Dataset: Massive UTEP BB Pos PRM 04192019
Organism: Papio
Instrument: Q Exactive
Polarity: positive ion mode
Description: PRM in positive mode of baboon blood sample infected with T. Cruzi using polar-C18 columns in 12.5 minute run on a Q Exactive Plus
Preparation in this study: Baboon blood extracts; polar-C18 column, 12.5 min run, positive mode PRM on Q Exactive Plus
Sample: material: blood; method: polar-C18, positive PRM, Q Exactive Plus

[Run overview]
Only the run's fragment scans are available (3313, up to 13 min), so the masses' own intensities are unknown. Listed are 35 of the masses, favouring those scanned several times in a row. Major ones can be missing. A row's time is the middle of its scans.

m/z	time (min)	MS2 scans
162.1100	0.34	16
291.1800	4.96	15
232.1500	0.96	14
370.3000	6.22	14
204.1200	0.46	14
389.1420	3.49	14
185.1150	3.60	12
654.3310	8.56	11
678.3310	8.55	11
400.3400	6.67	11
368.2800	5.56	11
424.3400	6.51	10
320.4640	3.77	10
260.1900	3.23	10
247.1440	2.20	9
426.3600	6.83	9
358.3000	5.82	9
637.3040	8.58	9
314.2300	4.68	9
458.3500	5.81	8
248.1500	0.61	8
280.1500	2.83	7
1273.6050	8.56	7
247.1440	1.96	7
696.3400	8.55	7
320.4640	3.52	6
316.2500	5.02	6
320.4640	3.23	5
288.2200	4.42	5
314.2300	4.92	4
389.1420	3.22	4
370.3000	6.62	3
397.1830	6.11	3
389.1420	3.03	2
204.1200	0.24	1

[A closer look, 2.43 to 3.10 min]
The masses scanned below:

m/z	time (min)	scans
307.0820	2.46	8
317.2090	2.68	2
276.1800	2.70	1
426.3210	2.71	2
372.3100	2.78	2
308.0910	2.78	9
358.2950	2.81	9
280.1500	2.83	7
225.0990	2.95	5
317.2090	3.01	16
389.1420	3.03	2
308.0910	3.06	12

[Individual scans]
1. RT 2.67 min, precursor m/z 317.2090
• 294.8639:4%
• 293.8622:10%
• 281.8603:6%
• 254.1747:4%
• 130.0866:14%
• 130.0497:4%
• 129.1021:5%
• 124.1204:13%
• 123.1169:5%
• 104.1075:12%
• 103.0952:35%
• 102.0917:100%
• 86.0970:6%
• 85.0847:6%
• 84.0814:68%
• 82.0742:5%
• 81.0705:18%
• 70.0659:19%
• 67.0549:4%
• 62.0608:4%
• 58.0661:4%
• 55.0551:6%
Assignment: By mass alone: 104.1075 C5H14NO+, 86.0970 C5H12N+, 84.0814 C5H10N+, 81.0705 C6H9+, 70.0659 C4H8N+, 55.0551 C4H7+. Often a marker: 84.0814 (lysine or pipecolate immonium), 70.0659 (proline immonium); isomers are possible.

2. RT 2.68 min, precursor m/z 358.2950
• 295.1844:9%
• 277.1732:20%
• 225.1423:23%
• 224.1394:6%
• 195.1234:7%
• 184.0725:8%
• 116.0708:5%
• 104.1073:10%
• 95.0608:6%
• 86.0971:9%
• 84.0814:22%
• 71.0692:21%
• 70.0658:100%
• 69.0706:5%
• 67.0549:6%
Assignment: Ion formula probably C20H40NO4+. (p = 0.58).
Peak formulas, by exact mass: m/z 67.0549 C5H7+; m/z 69.0706 C5H9+; m/z 70.0658 C4H8N+; m/z 84.0814 C5H10N+; m/z 86.0971 C5H12N+; m/z 104.1073 C5H14NO+; m/z 116.0708 C5H10NO2+

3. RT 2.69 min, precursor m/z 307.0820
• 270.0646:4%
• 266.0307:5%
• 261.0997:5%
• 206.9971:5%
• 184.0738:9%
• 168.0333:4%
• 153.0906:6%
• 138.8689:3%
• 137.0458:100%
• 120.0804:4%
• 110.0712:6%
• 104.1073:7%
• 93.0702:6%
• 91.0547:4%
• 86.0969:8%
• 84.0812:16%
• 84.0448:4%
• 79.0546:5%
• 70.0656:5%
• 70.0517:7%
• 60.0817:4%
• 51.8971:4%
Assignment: By mass alone: 104.1073 C5H14NO+, 93.0702 C7H9+, 86.0969 C5H12N+, 84.0812 C5H10N+. Often a marker: 84.0812 (lysine or pipecolate immonium); isomers are possible.

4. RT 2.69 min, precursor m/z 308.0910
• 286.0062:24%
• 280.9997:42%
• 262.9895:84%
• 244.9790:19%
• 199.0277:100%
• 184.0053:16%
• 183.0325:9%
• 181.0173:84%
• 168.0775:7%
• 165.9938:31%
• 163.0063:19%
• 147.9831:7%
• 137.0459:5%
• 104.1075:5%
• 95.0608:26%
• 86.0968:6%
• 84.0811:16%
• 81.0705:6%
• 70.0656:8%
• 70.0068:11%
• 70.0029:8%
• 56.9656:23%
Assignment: Likely metal adduct ion. (p = 0.62)

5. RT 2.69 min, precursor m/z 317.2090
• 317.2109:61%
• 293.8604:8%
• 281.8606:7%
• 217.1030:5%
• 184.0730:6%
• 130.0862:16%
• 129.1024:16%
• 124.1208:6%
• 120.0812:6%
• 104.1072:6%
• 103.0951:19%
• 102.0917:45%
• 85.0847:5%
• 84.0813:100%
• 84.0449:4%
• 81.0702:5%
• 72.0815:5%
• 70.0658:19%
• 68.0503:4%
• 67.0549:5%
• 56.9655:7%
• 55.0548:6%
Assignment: By mass alone: 104.1072 C5H14NO+, 84.0813 C5H10N+, 70.0658 C4H8N+, 67.0549 C5H7+, 55.0548 C4H7+. Often a marker: 84.0813 (lysine or pipecolate immonium), 70.0658 (proline immonium); isomers are possible.

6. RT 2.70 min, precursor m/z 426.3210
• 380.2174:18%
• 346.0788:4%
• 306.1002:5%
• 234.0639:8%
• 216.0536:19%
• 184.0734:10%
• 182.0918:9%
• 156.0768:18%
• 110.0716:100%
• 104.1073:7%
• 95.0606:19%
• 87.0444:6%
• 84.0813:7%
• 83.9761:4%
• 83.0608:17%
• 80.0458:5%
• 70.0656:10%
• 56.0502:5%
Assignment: Tentatively cholic acid, CC(CCC(=O)O)C1CCC2C3C(O)CC4CC(O)CCC4(C)C3CC(O)C12C (C24H40O5, [M+NH4]+). A better scan would help confirm this. (p = 0.61).
Possible structures for C24H40O5 [M+NH4]+ (probability): cholic acid, CC(CCC(=O)O)C1CCC2C3C(O)CC4CC(O)CCC4(C)C3CC(O)C12C (0.61); none of these (0.39)
Peak formulas, by exact mass: m/z 87.0444 C4H7O2+

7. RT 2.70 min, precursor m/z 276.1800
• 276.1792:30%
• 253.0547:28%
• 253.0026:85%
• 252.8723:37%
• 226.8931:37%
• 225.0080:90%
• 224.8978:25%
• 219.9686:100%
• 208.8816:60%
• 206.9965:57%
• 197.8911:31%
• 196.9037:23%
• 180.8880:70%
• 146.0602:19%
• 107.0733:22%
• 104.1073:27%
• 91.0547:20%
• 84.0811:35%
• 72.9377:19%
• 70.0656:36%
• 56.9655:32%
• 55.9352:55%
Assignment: Ion formula C13H26NO5+; adduct and structure open. A better scan would help confirm this. Much of the strong signal is not assigned to this ion.

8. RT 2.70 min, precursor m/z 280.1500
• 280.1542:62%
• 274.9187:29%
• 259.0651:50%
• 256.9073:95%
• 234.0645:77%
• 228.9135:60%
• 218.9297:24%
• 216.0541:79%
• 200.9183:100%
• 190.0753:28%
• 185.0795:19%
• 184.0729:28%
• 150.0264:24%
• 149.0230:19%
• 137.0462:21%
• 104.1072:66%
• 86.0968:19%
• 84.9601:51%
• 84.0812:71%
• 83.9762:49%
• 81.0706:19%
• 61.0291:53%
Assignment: Likely inorganic or metal-containing ion. A better scan would help confirm this. (p = 0.78)

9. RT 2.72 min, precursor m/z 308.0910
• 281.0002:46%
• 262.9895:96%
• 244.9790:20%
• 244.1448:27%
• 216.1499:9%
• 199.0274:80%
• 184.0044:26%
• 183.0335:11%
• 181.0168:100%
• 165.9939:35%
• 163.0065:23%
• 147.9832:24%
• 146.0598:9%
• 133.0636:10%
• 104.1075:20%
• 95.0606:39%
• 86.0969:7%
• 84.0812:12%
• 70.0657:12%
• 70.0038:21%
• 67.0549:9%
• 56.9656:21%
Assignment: Likely metal adduct ion. (p = 0.62)

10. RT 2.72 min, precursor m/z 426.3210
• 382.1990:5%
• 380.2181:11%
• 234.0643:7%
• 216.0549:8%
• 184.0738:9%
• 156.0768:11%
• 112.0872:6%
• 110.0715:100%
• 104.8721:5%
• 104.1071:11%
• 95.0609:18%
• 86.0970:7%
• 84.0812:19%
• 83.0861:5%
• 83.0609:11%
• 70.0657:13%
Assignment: Tentatively cholic acid, CC(CCC(=O)O)C1CCC2C3C(O)CC4CC(O)CCC4(C)C3CC(O)C12C (C24H40O5, [M+NH4]+). A better scan would help confirm this. (p = 0.60).
Possible structures for C24H40O5 [M+NH4]+ (probability): cholic acid, CC(CCC(=O)O)C1CCC2C3C(O)CC4CC(O)CCC4(C)C3CC(O)C12C (0.60); none of these (0.40)
Peak formulas, by exact mass: m/z 83.0861 C6H11+

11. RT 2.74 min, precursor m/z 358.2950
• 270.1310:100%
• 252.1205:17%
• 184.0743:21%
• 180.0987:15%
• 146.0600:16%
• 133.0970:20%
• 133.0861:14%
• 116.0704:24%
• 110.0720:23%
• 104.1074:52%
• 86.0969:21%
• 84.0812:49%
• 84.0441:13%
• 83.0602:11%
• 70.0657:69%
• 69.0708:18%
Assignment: Ion formula probably C20H40NO4+. A better scan would help confirm this. (p = 0.78).
Peak formulas, by exact mass: m/z 69.0708 C5H9+; m/z 70.0657 C4H8N+; m/z 84.0441 C4H6NO+; m/z 84.0812 C5H10N+; m/z 86.0969 C5H12N+; m/z 104.1074 C5H14NO+; m/z 116.0704 C5H10NO2+

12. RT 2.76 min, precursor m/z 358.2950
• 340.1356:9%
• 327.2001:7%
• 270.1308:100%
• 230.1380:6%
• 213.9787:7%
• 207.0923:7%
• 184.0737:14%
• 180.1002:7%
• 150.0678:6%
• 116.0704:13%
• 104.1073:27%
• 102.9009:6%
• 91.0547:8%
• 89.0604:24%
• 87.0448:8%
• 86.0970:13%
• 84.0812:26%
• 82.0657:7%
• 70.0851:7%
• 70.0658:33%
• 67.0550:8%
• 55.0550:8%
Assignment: Ion formula probably C20H40NO4+. A better scan would help confirm this. (p = 0.76).
Peak formulas, by exact mass: m/z 55.0550 C4H7+; m/z 67.0550 C5H7+; m/z 70.0658 C4H8N+; m/z 82.0657 C5H8N+; m/z 84.0812 C5H10N+; m/z 86.0970 C5H12N+; m/z 87.0448 C4H7O2+; m/z 91.0547 C7H7+; m/z 104.1073 C5H14NO+; m/z 116.0704 C5H10NO2+; m/z 230.1380 C11H20NO4+

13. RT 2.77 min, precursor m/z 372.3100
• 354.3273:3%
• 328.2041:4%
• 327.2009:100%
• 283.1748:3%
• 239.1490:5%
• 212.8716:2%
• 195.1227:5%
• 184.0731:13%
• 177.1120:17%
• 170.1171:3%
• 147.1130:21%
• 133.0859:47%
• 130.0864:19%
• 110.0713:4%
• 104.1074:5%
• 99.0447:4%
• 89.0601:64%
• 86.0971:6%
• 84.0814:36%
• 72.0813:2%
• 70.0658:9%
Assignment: Ion formula C21H42NO4+; adduct and structure open. A better scan would help confirm this. (p = 0.92).
Peak formulas, by exact mass: m/z 70.0658 C4H8N+; m/z 84.0814 C5H10N+; m/z 86.0971 C5H12N+; m/z 104.1074 C5H14NO+; m/z 130.0864 C6H12NO2+

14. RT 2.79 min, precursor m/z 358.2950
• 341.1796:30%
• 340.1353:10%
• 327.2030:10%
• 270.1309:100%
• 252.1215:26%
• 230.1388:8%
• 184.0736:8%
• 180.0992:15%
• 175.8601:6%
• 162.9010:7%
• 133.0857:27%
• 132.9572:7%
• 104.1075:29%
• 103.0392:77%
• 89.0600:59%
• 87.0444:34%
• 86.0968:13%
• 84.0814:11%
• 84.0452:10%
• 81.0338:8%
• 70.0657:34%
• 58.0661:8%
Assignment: Ion formula probably C20H40NO4+. (p = 0.79).
Peak formulas, by exact mass: m/z 58.0661 C3H8N+; m/z 70.0657 C4H8N+; m/z 81.0338 C5H5O+; m/z 84.0452 C4H6NO+; m/z 84.0814 C5H10N+; m/z 86.0968 C5H12N+; m/z 87.0444 C4H7O2+; m/z 103.0392 C4H7O3+; m/z 104.1075 C5H14NO+; m/z 230.1388 C11H20NO4+

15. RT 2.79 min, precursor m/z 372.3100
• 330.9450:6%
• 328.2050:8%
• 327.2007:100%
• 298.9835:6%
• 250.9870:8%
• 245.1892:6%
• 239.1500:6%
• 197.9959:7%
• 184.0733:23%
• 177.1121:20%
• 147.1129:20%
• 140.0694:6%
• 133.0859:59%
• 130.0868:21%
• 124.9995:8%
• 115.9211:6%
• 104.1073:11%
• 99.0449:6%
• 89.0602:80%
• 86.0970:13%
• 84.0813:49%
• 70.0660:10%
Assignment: Ion formula C21H42NO4+; adduct and structure open. A better scan would help confirm this. (p = 0.92).
Peak formulas, by exact mass: m/z 70.0660 C4H8N+; m/z 84.0813 C5H10N+; m/z 86.0970 C5H12N+; m/z 99.0449 C5H7O2+; m/z 104.1073 C5H14NO+; m/z 130.0868 C6H12NO2+

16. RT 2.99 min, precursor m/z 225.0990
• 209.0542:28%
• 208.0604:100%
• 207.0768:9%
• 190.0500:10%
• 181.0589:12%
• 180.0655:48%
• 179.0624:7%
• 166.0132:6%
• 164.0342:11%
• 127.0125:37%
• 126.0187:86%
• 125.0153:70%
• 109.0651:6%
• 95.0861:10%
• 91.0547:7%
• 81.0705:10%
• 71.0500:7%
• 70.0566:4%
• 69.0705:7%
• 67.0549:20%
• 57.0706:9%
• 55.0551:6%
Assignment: By mass alone: 126.0187 C5H4NO3+, 95.0861 C7H11+, 91.0547 C7H7+, 81.0705 C6H9+, 69.0705 C5H9+, 67.0549 C5H7+, 57.0706 C4H9+, 55.0551 C4H7+.

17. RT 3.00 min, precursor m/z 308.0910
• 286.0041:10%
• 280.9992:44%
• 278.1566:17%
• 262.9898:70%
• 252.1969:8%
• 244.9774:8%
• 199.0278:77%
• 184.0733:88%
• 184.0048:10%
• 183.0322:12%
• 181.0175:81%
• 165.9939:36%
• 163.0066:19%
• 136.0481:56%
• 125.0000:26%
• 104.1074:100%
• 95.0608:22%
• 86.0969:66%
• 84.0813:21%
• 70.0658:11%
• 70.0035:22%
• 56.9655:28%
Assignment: By mass alone: 104.1074 C5H14NO+, 95.0608 C5H7N2+, 86.0969 C5H12N+, 84.0813 C5H10N+, 70.0658 C4H8N+. Often a marker: 104.1074 (choline), 84.0813 (lysine or pipecolate immonium); isomers are possible.

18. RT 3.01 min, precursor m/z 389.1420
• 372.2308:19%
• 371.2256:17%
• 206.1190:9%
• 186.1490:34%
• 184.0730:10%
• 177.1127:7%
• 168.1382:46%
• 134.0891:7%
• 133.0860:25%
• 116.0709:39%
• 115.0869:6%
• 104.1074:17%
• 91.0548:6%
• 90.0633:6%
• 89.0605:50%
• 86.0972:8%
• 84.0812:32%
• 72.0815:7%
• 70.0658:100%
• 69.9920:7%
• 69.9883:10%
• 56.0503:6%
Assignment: By mass alone: 116.0709 C5H10NO2+, 115.0869 C5H11N2O+, 104.1074 C5H14NO+, 91.0548 C7H7+, 89.0605 C4H9O2+, 86.0972 C5H12N+, 84.0812 C5H10N+, 72.0815 C4H10N+, 70.0658 C4H8N+, 56.0503 C3H6N+. Often a marker: 104.1074 (choline), 89.0605 (polyethylene glycol unit), 84.0812 (lysine or pipecolate immonium); isomers are possible.

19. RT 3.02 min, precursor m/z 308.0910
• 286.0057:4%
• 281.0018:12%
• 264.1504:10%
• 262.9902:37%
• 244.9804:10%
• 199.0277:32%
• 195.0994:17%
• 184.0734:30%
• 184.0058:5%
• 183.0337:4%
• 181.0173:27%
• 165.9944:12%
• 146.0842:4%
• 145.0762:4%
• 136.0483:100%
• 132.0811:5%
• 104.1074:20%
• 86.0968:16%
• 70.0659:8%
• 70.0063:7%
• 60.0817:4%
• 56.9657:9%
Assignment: By mass alone: 104.1074 C5H14NO+, 86.0968 C5H12N+, 70.0659 C4H8N+. Often a marker: 104.1074 (choline); isomers are possible.

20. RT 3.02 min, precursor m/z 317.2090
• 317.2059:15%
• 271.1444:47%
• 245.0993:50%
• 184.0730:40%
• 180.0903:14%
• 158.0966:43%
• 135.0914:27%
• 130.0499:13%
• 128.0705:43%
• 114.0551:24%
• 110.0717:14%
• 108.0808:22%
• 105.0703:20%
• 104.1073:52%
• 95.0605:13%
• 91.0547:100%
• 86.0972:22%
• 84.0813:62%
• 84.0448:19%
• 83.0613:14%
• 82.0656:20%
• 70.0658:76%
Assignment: By mass alone: 114.0551 C5H8NO2+, 105.0703 C8H9+, 104.1073 C5H14NO+, 95.0605 C5H7N2+, 91.0547 C7H7+, 86.0972 C5H12N+, 84.0813 C5H10N+, 84.0448 C4H6NO+, 83.0613 C4H7N2+, 82.0656 C5H8N+, 70.0658 C4H8N+. Often a marker: 104.1073 (choline), 91.0547 (benzyl or tropylium), 84.0813 (lysine or pipecolate immonium); isomers are possible.

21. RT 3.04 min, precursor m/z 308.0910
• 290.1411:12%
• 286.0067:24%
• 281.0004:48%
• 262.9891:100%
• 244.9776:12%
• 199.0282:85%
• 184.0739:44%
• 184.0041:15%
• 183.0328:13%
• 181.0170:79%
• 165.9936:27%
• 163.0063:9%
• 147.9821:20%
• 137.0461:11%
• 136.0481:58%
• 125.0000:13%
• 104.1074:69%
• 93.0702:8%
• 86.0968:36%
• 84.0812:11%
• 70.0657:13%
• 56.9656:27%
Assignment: Likely metal adduct ion. (p = 0.62)

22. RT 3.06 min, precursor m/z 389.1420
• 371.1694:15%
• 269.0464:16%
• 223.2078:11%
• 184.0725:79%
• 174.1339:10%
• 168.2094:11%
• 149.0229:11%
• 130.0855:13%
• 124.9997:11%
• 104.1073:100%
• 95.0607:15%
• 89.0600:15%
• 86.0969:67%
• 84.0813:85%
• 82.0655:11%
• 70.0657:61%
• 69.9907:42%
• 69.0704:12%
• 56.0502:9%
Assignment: By mass alone: 174.1339 C6H16N5O+, 104.1073 C5H14NO+, 95.0607 C5H7N2+, 89.0600 C4H9O2+, 86.0969 C5H12N+, 84.0813 C5H10N+, 82.0655 C5H8N+, 70.0657 C4H8N+, 69.0704 C5H9+, 56.0502 C3H6N+. Often a marker: 104.1073 (choline), 89.0600 (polyethylene glycol unit), 84.0813 (lysine or pipecolate immonium); isomers are possible.

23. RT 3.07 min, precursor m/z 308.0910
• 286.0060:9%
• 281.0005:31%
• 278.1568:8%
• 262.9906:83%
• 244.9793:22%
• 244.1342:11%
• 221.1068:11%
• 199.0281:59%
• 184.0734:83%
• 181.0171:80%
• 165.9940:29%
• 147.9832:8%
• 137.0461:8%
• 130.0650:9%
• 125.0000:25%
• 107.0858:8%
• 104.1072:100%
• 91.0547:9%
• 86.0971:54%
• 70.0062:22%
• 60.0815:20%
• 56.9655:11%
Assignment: By mass alone: 107.0858 C8H11+, 104.1072 C5H14NO+, 91.0547 C7H7+, 86.0971 C5H12N+, 60.0815 C3H10N+. Often a marker: 104.1072 (choline); isomers are possible.

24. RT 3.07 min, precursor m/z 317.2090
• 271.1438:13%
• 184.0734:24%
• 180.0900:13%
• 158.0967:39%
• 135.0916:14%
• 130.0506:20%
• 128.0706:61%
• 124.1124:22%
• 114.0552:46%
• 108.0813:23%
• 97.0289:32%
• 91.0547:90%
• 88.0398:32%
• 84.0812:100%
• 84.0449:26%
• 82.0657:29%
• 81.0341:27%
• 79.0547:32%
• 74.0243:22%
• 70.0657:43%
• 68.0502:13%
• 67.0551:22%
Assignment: Ion formula probably C15H29N2O5+. (p = 0.64).
Peak formulas, by exact mass: m/z 67.0551 C5H7+; m/z 68.0502 C4H6N+; m/z 70.0657 C4H8N+; m/z 74.0243 C2H4NO2+; m/z 79.0547 C6H7+; m/z 81.0341 C5H5O+; m/z 82.0657 C5H8N+; m/z 84.0449 C4H6NO+; m/z 84.0812 C5H10N+; m/z 88.0398 C3H6NO2+; m/z 91.0547 C7H7+; m/z 97.0289 C5H5O2+; m/z 108.0813 C7H10N+; m/z 114.0552 C5H8NO2+; m/z 124.1124 C8H14N+; m/z 128.0706 C6H10NO2+; m/z 130.0506 C5H8NO3+; m/z 135.0916 C8H11N2+; m/z 158.0967 C11H12N+

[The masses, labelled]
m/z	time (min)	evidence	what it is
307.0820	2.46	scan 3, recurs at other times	not assigned (perhaps background, or a peak's tail)
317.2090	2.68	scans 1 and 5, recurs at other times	not assigned (perhaps background, or a peak's tail)
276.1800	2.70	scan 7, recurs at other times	probably C13H26NO5+ (the spectrum may be mixed) (perhaps background, or a peak's tail)
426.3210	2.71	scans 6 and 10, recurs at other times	tentatively cholic acid, C24H40O5 [M+NH4]+ (perhaps background, or a peak's tail)
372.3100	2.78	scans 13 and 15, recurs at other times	probably C21H42NO4+ (perhaps background, or a peak's tail)
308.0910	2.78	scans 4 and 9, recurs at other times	probably a metal adduct ion (perhaps background, or a peak's tail)
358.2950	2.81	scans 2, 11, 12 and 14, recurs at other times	tentatively C20H40NO4+ (perhaps background, or a peak's tail)
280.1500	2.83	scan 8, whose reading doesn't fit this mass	not assigned
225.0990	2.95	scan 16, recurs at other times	not assigned (perhaps background, or a peak's tail)
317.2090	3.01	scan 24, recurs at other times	tentatively C15H29N2O5+ (perhaps background, or a peak's tail)
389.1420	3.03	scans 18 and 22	not assigned
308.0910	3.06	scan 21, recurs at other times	probably a metal adduct ion (perhaps background, or a peak's tail)